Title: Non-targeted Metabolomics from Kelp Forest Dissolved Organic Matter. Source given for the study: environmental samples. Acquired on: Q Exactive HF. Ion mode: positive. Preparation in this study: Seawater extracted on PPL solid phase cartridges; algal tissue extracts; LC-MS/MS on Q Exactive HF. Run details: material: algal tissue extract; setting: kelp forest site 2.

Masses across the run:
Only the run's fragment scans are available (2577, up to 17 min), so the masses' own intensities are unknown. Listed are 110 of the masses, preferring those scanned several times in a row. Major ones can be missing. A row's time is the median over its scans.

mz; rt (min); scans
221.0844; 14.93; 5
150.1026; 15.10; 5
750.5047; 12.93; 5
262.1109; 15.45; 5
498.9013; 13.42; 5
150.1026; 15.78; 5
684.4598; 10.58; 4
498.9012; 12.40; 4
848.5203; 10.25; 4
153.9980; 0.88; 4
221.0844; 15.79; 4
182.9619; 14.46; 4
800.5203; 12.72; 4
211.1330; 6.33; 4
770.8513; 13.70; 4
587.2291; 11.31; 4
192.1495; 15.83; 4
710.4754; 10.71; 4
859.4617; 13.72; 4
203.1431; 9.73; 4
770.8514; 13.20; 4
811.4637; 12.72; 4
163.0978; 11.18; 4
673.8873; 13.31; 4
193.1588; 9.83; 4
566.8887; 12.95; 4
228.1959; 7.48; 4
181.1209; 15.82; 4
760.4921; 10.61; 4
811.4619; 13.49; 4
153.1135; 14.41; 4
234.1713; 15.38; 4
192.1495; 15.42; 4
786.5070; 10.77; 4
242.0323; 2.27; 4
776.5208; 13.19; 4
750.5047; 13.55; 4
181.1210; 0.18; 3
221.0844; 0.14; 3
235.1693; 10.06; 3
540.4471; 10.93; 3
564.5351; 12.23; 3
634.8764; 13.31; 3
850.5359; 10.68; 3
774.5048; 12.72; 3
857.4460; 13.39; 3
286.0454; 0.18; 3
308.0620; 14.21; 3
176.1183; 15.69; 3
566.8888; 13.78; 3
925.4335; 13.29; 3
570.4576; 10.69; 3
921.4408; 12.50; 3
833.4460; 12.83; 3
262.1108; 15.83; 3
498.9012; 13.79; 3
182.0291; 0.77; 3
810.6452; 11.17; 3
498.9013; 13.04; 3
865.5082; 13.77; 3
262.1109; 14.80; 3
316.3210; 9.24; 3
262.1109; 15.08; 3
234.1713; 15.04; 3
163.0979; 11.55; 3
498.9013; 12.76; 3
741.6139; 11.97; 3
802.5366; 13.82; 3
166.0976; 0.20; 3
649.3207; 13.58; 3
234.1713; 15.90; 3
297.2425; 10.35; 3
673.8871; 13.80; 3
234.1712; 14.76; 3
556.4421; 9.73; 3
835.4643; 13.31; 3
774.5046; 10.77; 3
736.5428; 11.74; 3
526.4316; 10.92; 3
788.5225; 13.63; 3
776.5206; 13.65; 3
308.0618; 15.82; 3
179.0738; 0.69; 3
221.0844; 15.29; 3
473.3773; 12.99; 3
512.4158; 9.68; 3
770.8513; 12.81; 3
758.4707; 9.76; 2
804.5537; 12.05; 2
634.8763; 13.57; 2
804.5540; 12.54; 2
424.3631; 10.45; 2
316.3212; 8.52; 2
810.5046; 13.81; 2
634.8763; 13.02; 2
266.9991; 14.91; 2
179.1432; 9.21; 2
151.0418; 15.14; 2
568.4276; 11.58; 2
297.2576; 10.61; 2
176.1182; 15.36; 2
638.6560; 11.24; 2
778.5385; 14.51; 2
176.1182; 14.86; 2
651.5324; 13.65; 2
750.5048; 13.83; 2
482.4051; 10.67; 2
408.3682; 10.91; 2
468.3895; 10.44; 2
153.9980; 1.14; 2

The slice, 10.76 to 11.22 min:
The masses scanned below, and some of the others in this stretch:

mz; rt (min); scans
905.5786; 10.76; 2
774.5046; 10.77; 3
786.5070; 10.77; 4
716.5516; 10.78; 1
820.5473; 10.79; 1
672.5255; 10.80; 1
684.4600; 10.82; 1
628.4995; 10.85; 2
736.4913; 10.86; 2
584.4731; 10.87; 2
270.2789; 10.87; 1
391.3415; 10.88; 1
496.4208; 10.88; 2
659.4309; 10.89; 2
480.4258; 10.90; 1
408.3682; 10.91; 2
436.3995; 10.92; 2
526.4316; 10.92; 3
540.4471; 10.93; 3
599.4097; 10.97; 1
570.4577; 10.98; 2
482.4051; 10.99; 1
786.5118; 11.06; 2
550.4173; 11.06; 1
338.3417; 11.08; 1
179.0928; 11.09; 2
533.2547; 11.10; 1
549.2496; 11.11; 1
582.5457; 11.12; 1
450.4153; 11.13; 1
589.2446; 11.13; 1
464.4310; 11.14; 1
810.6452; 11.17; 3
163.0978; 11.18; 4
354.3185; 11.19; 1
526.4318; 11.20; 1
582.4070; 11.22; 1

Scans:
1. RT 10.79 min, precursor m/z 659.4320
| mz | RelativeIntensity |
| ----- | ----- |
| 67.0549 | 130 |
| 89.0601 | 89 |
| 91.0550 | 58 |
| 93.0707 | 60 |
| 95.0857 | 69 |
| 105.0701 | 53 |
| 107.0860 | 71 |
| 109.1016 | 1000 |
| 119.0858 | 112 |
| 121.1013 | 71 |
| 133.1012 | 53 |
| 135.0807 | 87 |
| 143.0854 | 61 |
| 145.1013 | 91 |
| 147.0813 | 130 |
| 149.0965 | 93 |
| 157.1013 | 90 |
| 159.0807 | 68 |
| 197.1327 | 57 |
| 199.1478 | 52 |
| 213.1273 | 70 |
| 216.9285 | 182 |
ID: Assigned ions: 147.0813 C10H11O+, 109.1016 C8H13+. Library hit: Fucoxanthin; C42H58O6; [M+H]+; C12(CC(=O)C(C)=CC=CC(C)=CC=CC=C(C)C=CC=C(C)C=C=C3C(C)(C)CC(OC(C)=O)CC3(C)O)OC1(C)CC(O)CC2(C)C.

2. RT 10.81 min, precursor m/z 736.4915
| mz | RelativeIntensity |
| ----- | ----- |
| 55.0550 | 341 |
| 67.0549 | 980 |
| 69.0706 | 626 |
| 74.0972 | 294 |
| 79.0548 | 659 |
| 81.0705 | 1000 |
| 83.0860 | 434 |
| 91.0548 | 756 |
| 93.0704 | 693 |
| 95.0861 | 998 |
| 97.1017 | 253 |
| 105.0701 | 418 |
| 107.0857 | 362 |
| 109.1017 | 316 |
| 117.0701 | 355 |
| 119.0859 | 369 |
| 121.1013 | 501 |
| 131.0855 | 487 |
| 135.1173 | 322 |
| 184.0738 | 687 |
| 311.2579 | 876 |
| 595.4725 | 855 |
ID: Assigned product ions: 184.0738 C5H15NO4P+, 95.0861 C7H11+, 93.0704 C7H9+, 91.0548 C7H7+, 81.0705 C6H9+, 67.0549 C5H7+. Ion formula C41H71NO8P+; adduct and structure open.

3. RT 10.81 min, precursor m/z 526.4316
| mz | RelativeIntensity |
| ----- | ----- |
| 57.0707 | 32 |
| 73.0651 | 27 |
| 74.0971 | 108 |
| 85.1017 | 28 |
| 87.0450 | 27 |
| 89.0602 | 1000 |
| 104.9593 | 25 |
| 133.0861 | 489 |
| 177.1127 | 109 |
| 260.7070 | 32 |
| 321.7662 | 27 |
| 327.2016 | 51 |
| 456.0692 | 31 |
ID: Likely formula C27H56O8 ([M+NH4]+, ion C27H60NO8+).
Possible structures for C27H56O8 [M+NH4]+ (probability):
- CCCCCCCCCCCCCOCCOCCOCCOCCOCCOCCOCCO, p=0.19
- CCCCCCCCCCCC(C)OCCOCCOCCOCCOCCOCCOCCO (in silico), p=0.10
- not listed, p=0.71

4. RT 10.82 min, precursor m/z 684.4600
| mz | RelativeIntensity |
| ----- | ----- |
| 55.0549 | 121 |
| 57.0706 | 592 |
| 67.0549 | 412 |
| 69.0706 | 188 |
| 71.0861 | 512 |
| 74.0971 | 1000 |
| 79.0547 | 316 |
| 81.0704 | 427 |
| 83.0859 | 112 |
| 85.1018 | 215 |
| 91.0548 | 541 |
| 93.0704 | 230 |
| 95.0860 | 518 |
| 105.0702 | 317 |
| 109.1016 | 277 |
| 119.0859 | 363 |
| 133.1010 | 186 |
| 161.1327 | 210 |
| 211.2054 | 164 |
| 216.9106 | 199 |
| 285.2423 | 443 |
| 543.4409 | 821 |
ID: Assigned ions: 543.4409 C35H59O4+, 74.0971 C4H12N+, 57.0706 C4H9+. phosphatidylethanolamine; PE 32:4; C37H66NO8P; [M+H]+.

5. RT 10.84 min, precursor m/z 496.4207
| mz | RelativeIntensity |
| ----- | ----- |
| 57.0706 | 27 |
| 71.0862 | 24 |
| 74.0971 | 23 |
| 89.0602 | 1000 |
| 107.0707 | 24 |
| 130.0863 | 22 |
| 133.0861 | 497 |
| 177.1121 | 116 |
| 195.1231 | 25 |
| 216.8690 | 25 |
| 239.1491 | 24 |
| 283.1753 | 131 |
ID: Likely formula C26H54O7 ([M+NH4]+, ion C26H58NO7+).

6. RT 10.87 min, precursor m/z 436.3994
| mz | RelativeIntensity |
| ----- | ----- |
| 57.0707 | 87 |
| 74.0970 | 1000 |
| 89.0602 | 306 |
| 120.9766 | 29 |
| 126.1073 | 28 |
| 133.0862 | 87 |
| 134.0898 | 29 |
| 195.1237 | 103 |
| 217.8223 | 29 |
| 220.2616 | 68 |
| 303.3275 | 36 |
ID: Assigned product ions: 195.1237 C8H19O5+, 57.0707 C4H9+. Best ion formula, uncertain: C24H54NO5+.

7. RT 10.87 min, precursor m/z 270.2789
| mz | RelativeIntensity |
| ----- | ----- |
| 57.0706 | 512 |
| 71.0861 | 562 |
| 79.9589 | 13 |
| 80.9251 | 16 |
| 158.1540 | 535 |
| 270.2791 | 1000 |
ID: Fragments: 158.1540 C9H20NO+, 71.0861 C5H11+, 57.0706 C4H9+. Likely formula C17H35NO ([M+H]+, ion C17H36NO+).
Possible structures for C17H35NO [M+H]+ (probability):
- N,N-bis(2-ethylhexyl)formamide, CCCCC(CC)CN(C=O)CC(CC)CCCC, p=0.28
- N,N-dioctylformamide, CCCCCCCCN(C=O)CCCCCCCC, p=0.06
- N-octylnonanamide, CCCCCCCCNC(=O)CCCCCCCC, p=0.04
- not listed, p=0.62

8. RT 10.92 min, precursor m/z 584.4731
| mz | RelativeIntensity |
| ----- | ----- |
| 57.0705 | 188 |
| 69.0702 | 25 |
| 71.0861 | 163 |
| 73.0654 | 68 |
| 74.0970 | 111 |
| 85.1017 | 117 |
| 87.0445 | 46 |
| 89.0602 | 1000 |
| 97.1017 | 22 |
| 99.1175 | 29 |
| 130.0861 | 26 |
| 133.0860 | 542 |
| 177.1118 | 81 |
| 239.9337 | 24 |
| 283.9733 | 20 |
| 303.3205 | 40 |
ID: Fragment formulas: 133.0860 C6H13O3+, 89.0602 C4H9O2+. [M+NH4]+ of C30H62O9; a weak lead is CCCCCCCCCCCCCCOCCOCCOCCOCCOCCOCCOCCOCCO or something close to it. Class: Organooxygen compounds.

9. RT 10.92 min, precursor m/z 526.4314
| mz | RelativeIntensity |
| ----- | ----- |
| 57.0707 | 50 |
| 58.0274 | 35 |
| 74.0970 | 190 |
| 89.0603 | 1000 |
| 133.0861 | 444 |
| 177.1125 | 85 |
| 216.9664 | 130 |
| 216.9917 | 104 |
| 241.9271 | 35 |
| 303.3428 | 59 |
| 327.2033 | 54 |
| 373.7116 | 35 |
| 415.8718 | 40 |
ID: [M+NH4]+ of C27H56O8; a weak lead is CCCCCCCCCCCCCOCCOCCOCCOCCOCCOCCOCCO or something close to it. Class: Organooxygen compounds.
Possible structures for C27H56O8 [M+NH4]+ (probability):
- CCCCCCCCCCCCCOCCOCCOCCOCCOCCOCCOCCO, p=0.20
- CCCCCCCCCCCC(C)OCCOCCOCCOCCOCCOCCOCCO (in silico), p=0.04
- CC(C)CCCCCCCCCCOCCOCCOCCOCCOCCOCCOCCO, p=0.04
- not listed, p=0.72

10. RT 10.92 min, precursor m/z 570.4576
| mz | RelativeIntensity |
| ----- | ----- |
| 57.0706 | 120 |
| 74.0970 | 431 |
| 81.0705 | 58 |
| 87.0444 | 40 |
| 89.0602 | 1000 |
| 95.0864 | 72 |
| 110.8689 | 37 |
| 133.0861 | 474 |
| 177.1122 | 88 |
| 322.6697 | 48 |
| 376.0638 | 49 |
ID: Fragments: 133.0861 C6H13O3+, 89.0602 C4H9O2+. Best ion formula, uncertain: C29H64NO9+. Class: Organooxygen compounds.

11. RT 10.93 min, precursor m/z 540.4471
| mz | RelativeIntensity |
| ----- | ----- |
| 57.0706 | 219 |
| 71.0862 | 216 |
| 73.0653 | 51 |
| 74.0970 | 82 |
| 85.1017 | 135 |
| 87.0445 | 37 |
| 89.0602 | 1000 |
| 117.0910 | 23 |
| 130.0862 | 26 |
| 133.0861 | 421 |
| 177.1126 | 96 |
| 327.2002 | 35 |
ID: Fragment formulas: 71.0862 C5H11+, 57.0706 C4H9+. [M+NH4]+ of C28H58O8; a weak lead is CCCCCCCCCCCCCCOCCOCCOCCOCCOCCOCCOCCO or something close to it.

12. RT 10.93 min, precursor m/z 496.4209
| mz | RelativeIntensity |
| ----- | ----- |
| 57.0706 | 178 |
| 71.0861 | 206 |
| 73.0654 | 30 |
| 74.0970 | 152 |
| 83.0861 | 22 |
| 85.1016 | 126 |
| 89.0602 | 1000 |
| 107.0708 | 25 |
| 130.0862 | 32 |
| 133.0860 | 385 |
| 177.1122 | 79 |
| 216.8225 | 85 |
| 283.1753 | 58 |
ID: Peaks explained: 85.1016 C6H13+, 71.0861 C5H11+, 57.0706 C4H9+. [M+NH4]+ of C26H54O7; a weak lead is 3,6,9,12,15,18-Hexaoxadotriacontan-1-ol, CCCCCCCCCCCCCCOCCOCCOCCOCCOCCOCCO or something close to it.

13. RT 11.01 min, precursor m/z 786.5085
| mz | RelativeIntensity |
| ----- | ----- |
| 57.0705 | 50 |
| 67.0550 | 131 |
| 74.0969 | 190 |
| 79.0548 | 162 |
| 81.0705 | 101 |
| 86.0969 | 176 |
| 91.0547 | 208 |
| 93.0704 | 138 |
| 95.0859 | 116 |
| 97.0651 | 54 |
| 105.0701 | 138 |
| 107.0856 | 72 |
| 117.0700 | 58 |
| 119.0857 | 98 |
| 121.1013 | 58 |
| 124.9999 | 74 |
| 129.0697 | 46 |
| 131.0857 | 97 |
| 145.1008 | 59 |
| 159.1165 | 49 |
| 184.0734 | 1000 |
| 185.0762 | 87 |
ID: Best ion formula, uncertain: C45H73NO8P+. Class: Glycerophospholipids. A better scan would help confirm this.

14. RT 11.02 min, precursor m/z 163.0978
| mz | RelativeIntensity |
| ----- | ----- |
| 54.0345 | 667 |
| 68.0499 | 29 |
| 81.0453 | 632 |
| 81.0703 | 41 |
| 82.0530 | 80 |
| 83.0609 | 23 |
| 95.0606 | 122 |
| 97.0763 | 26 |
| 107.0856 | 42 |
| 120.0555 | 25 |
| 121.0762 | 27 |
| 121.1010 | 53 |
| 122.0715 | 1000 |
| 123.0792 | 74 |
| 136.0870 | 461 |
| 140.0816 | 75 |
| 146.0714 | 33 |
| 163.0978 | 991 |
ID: Assigned ions: 136.0870 C7H10N3+, 122.0715 C6H8N3+, 95.0606 C5H7N2+, 81.0703 C6H9+, 81.0453 C4H5N2+, 54.0345 C3H4N+. Ion formula C8H11N4+; adduct and structure open.

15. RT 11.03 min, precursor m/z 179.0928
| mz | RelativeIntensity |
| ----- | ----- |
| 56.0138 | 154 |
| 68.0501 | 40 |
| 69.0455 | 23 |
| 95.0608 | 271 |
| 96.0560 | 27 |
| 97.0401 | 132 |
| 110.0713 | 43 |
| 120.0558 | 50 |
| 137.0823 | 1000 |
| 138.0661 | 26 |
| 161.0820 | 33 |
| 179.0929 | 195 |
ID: Peaks explained: 137.0823 C6H9N4+, 120.0558 C6H6N3+, 110.0713 C5H8N3+, 97.0401 C4H5N2O+, 95.0608 C5H7N2+, 56.0138 C2H2NO+. Ion formula C8H11N4O+; adduct and structure open.

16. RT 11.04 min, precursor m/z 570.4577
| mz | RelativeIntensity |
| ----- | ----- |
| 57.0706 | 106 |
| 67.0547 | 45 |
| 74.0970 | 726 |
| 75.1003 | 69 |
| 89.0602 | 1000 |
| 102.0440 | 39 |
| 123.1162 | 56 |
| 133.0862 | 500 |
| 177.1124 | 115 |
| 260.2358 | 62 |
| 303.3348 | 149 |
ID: Fragment formulas: 177.1124 C8H17O4+, 133.0862 C6H13O3+, 89.0602 C4H9O2+. Best ion formula, uncertain: C29H64NO9+.

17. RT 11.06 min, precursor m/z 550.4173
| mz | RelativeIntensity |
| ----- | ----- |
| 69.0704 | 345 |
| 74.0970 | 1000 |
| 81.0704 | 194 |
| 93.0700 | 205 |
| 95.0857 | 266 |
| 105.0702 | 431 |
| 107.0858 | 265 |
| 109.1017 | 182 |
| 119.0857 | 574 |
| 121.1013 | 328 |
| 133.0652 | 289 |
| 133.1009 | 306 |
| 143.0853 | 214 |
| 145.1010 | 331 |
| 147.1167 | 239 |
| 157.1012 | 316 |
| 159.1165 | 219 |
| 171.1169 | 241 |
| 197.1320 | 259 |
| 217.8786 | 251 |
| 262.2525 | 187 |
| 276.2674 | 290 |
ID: Low-mass fragments fit 121.1013 C9H13+, 119.0857 C9H11+, 105.0702 C8H9+, 74.0970 C4H12N+, 69.0704 C5H9+. No formula scored well. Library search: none.

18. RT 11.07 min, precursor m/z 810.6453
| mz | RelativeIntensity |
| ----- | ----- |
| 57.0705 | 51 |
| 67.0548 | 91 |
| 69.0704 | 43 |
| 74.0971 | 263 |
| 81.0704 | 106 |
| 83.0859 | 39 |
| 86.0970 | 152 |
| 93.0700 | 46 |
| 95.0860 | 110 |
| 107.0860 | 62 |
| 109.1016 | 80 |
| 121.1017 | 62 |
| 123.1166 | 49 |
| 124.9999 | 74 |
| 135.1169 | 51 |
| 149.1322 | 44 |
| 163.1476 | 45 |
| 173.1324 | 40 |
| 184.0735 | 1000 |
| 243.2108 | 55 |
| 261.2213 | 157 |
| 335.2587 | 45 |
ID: Low-mass fragments fit 95.0860 C7H11+, 86.0970 C5H12N+, 81.0704 C6H9+, 74.0971 C4H12N+, 67.0548 C5H7+. No formula scored well. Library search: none.

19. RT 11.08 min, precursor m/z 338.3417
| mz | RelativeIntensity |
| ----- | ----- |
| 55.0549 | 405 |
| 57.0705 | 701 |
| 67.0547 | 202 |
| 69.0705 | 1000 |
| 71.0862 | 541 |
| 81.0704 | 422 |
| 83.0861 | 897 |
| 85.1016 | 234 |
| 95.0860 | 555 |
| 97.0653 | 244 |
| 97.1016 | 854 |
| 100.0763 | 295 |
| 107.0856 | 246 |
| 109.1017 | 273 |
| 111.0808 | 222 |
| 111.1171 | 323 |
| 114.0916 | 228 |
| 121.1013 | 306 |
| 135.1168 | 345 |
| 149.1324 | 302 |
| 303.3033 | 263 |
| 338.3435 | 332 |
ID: Assigned product ions: 83.0861 C6H11+, 69.0705 C5H9+. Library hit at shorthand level: FA 22:1 amide | C22H43NO | [M+H]+.

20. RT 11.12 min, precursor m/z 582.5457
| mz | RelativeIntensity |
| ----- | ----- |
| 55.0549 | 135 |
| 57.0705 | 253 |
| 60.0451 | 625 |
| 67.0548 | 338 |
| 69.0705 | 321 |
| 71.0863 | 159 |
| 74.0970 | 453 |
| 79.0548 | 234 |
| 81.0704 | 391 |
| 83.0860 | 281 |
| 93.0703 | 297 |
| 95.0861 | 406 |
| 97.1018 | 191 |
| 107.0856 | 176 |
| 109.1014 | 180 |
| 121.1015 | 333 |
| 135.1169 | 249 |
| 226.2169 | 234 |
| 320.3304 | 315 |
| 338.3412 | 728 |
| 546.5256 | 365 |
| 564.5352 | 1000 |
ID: Losses from the precursor: 2 H2O to 546.5256. Fragment formulas: 564.5352 C36H70NO3+, 74.0970 C4H12N+, 60.0451 C2H6NO+. A weak lead: Cer 36:0;O4, C36H73NO5, [M+H-H2O]+.

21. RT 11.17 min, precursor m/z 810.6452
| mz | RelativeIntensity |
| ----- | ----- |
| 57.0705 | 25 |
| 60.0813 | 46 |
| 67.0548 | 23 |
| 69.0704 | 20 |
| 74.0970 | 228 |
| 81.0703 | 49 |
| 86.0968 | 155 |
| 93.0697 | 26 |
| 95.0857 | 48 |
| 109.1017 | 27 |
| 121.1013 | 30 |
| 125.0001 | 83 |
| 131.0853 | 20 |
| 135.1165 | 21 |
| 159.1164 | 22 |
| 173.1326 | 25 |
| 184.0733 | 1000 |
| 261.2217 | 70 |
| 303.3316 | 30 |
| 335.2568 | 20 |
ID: Low-mass fragments fit 86.0968 C5H12N+, 74.0970 C4H12N+. No formula scored well. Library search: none.

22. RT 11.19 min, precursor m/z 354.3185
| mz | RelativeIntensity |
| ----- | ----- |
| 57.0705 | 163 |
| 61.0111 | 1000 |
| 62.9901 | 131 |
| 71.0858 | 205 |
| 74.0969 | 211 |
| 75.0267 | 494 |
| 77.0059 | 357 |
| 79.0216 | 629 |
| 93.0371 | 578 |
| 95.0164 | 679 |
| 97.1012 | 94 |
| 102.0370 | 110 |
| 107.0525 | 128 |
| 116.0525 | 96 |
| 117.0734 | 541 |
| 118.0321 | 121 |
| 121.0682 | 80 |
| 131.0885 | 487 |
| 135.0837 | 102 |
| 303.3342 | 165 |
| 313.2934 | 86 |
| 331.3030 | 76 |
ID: Low-mass fragments fit 97.1012 C7H13+, 74.0969 C4H12N+, 71.0858 C5H11+, 57.0705 C4H9+. No formula scored well. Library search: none.

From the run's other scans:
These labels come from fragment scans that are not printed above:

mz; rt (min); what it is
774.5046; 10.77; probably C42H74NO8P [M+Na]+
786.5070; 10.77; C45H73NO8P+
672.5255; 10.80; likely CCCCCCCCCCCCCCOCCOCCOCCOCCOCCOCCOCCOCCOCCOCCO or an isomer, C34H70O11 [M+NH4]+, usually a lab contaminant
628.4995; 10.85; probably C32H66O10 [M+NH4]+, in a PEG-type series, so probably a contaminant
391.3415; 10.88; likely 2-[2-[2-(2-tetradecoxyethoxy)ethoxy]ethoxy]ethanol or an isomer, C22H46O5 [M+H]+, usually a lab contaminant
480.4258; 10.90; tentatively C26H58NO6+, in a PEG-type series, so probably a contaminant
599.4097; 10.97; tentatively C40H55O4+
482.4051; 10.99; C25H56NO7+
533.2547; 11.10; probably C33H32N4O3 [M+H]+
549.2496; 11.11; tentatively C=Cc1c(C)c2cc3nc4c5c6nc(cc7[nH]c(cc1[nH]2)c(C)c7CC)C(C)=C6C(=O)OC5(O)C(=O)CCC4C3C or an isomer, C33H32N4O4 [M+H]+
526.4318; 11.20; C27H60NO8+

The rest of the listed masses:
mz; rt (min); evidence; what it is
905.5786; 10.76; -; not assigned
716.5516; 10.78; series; likely a PEG-type polymer or detergent, in a series 44.026 Da apart in neutral mass
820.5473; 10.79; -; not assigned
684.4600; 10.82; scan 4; PE 32:4, C37H66NO8P [M+H]+
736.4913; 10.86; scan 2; C41H71NO8P+
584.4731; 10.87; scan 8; tentatively CCCCCCCCCCCCCCOCCOCCOCCOCCOCCOCCOCCOCCO or an isomer, C30H62O9 [M+NH4]+, usually a lab contaminant
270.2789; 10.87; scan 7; probably C17H35NO [M+H]+
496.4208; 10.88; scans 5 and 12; tentatively 3,6,9,12,15,18-Hexaoxadotriacontan-1-ol or an isomer, C26H54O7 [M+NH4]+, usually a lab contaminant
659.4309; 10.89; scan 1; putatively Fucoxanthin, C42H58O6 [M+H]+
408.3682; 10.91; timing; probably [M+NH4]+ of the molecule that gives 391.3415 (C22H46O5), usually a lab contaminant
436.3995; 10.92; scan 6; tentatively C24H54NO5+, in a PEG-type series, so probably a contaminant
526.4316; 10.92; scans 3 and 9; tentatively CCCCCCCCCCCCCOCCOCCOCCOCCOCCOCCOCCO or an isomer, C27H56O8 [M+NH4]+, usually a lab contaminant
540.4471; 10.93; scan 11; tentatively CCCCCCCCCCCCCCOCCOCCOCCOCCOCCOCCOCCO or an isomer, C28H58O8 [M+NH4]+, usually a lab contaminant
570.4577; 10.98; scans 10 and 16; tentatively C29H64NO9+
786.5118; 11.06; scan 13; tentatively C45H73NO8P+
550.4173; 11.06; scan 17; not assigned
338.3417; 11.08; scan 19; putatively FA 22:1 amide, C22H43NO [M+H]+, usually a lab contaminant
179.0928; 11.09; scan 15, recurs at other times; C8H11N4O+ (perhaps background, or a peak's tail)
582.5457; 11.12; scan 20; tentatively Cer 36:0;O4, C36H73NO5 [M+H-H2O]+
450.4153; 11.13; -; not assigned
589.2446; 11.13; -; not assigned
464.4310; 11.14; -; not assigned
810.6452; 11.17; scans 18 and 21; not assigned
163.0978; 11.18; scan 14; C8H11N4+
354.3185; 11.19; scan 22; not assigned
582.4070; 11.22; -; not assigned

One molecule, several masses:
- At 10.88 min, 2 masses probably come from one molecule, likely 2-[2-[2-(2-tetradecoxyethoxy)ethoxy]ethoxy]ethanol or an isomer (C22H46O5), usually a lab contaminant: 391.3415 [M+H]+ and 408.3682 [M+NH4]+.